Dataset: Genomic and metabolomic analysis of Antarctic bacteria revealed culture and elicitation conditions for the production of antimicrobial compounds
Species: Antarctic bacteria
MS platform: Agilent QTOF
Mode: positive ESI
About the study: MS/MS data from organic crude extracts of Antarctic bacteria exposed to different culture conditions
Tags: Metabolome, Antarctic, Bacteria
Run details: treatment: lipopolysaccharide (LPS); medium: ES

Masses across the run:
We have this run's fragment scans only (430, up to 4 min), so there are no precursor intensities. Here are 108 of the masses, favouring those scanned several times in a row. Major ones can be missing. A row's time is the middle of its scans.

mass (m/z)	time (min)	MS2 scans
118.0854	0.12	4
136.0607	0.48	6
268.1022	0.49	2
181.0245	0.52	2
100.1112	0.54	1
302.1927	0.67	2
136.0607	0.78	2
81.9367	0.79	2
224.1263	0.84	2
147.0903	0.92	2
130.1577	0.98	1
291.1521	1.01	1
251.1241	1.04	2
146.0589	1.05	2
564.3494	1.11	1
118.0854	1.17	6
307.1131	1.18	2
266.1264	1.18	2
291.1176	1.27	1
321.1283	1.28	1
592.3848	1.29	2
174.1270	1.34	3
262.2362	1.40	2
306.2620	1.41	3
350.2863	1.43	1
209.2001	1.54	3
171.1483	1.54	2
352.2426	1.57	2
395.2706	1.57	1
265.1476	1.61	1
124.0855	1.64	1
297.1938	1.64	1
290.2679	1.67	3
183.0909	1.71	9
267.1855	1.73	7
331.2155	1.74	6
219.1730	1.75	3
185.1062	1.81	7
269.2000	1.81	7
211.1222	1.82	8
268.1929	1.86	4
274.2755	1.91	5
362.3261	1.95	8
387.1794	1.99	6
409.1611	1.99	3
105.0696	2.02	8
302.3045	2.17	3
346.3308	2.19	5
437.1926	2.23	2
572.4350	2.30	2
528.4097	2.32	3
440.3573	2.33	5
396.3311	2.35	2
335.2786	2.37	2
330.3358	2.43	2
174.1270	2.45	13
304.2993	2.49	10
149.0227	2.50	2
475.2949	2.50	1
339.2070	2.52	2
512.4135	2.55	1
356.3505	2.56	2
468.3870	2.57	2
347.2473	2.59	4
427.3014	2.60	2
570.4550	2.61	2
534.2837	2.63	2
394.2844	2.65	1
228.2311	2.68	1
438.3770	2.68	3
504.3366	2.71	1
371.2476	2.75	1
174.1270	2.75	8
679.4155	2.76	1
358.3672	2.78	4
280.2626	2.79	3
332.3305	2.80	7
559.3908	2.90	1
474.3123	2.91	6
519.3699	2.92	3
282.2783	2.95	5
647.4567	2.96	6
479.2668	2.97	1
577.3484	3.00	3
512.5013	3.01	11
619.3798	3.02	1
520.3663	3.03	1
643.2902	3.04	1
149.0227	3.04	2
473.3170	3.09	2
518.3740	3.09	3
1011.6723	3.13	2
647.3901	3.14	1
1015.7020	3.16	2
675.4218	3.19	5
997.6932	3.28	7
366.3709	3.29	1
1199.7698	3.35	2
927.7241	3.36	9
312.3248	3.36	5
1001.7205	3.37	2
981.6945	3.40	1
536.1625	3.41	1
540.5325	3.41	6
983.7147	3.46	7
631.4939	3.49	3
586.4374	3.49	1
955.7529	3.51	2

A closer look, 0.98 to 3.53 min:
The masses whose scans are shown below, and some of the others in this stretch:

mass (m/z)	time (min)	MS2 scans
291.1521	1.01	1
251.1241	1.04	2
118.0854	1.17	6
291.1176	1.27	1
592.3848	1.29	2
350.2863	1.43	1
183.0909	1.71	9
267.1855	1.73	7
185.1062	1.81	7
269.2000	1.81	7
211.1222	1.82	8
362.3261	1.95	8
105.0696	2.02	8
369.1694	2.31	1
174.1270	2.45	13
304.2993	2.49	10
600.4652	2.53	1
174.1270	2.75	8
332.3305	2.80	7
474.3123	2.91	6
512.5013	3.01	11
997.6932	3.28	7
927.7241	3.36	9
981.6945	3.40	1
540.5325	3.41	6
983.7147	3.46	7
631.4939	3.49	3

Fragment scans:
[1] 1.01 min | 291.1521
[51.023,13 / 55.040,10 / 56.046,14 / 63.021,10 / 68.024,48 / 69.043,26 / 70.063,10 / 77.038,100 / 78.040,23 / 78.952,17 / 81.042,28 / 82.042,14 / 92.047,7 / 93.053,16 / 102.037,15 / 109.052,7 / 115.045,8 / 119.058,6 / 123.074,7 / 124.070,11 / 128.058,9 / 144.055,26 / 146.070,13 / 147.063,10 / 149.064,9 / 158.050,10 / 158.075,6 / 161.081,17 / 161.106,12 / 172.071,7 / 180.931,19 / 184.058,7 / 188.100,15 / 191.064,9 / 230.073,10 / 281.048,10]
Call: Small ions: 93.053 C3H9O3+, 69.043 C3H5N2+, 51.023 C4H3+.

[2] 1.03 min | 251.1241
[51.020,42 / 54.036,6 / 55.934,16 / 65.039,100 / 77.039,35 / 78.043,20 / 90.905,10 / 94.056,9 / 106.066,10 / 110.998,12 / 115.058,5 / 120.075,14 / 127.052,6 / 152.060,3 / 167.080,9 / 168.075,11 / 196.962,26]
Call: Small ions: 65.039 C5H5+.

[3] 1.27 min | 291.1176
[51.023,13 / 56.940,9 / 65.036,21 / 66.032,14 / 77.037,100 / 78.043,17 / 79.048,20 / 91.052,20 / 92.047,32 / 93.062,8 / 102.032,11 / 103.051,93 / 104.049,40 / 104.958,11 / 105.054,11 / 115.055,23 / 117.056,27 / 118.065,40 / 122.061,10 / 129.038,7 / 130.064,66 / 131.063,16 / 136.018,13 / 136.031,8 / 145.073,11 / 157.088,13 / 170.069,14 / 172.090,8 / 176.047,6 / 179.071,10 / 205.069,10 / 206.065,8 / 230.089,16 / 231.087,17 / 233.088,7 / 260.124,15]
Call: Ranked ion formulas (unconfirmed): C11H19N2O7+, score 0.31. Small ions: 51.023 C4H3+.

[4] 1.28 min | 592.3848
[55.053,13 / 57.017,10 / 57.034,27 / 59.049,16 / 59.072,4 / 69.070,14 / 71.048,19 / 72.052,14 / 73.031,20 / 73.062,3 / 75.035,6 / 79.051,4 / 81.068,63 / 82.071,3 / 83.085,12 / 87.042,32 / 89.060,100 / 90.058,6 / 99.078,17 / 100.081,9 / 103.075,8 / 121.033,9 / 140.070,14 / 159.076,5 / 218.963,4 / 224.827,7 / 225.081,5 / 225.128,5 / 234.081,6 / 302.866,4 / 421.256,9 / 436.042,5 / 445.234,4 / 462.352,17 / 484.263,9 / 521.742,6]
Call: Peaks explained: 89.060 C4H9O2+, 81.068 C6H9+. Ion formula probably C26H58NO13+.
Ranked candidates for C26H54O13 [M+NH4]+: CCC(CO)(COCCOCCOCCOCCOCCO)COCCOCCOCCOCCOCCO (in silico) 0.11; none of these 0.89

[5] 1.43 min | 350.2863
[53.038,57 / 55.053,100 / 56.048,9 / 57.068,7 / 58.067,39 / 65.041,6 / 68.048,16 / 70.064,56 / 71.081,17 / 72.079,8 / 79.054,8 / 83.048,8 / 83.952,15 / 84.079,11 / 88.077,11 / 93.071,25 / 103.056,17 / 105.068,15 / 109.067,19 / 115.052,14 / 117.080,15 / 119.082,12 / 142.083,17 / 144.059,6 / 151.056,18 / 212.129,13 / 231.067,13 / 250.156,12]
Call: Ranked ion formulas (unconfirmed): C18H40NO5+, score 0.17; C22H40NS+, score 0.17. Small ions: 93.071 C7H9+, 84.079 C5H10N+, 70.064 C4H8N+, 58.067 C3H8N+, 55.053 C4H7+. Possible markers: 70.064 (proline immonium).

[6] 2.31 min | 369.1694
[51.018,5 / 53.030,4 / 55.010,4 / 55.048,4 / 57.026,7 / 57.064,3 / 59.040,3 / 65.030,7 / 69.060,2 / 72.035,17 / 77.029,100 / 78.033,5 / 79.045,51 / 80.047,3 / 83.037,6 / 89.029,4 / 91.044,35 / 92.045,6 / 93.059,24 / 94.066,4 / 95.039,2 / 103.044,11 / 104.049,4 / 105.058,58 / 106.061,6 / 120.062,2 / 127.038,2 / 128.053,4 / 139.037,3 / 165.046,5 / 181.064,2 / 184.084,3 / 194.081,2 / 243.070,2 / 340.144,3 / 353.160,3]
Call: Ion formula probably C22H25O5+. This scan alone may not settle the call. Much of the strong signal is not assigned to this ion.

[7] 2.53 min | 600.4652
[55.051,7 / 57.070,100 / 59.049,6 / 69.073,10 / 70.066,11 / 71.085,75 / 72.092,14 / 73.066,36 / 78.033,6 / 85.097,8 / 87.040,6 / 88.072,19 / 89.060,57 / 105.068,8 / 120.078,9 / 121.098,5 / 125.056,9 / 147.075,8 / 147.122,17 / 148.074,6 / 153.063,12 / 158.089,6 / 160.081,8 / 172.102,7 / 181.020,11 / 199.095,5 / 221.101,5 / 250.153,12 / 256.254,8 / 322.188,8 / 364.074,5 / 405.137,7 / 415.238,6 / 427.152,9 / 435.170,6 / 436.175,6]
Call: Tentatively Polidocanol, CCCCCCCCCCCCOCCOCCOCCOCCOCCOCCOCCOCCOCCO or a related isomer (C30H62O10, [M+NH4]+). Likely class: Organooxygen compounds.

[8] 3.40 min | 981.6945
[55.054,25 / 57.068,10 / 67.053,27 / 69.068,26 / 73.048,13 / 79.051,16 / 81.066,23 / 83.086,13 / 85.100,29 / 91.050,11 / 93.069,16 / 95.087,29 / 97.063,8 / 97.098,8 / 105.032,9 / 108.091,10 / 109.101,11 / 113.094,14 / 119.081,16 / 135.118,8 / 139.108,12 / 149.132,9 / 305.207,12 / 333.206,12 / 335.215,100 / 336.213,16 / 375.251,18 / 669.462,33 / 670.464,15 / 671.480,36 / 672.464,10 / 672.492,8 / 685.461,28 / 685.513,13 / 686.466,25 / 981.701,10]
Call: Peaks explained: 669.462 C39H66NaO7+, 335.215 C18H32NaO4+, 139.108 C7H16NaO+, 85.100 C6H13+, 83.086 C6H11+, 55.054 C4H7+. Ion formula probably C57H98NaO11+.

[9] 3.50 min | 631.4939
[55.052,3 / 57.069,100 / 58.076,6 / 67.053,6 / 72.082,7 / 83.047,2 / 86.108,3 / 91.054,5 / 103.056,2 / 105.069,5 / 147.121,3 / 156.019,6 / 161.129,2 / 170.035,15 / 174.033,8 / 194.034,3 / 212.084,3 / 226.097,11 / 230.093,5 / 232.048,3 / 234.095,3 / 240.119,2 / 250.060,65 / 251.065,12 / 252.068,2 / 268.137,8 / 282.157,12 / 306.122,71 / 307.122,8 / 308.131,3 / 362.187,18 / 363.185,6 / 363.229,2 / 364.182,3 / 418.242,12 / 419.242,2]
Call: Small ions: 72.082 C4H10N+, 57.069 C4H9+.

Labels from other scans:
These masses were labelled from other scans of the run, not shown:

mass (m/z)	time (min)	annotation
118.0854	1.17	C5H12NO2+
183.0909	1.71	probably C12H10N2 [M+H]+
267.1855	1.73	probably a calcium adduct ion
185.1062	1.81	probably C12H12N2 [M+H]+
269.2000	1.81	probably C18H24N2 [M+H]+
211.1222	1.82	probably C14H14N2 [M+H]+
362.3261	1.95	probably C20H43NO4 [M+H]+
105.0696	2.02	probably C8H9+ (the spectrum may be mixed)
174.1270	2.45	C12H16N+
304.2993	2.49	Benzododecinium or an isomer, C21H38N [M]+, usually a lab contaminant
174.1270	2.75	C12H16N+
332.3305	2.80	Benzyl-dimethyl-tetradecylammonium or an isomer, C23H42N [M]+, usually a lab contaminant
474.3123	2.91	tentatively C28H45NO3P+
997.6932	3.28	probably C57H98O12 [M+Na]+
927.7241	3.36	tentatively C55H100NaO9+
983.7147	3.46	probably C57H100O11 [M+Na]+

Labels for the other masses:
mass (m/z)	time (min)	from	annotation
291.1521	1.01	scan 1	not assigned
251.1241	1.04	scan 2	not assigned
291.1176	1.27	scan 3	not assigned
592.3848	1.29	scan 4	tentatively C26H58NO13+
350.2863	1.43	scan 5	not assigned
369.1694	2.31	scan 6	tentatively C22H25O5+ (the spectrum may be mixed)
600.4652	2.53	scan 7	tentatively Polidocanol or an isomer, C30H62O10 [M+NH4]+, usually a lab contaminant
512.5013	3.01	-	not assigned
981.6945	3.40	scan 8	tentatively C57H98NaO11+
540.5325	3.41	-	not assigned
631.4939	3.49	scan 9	not assigned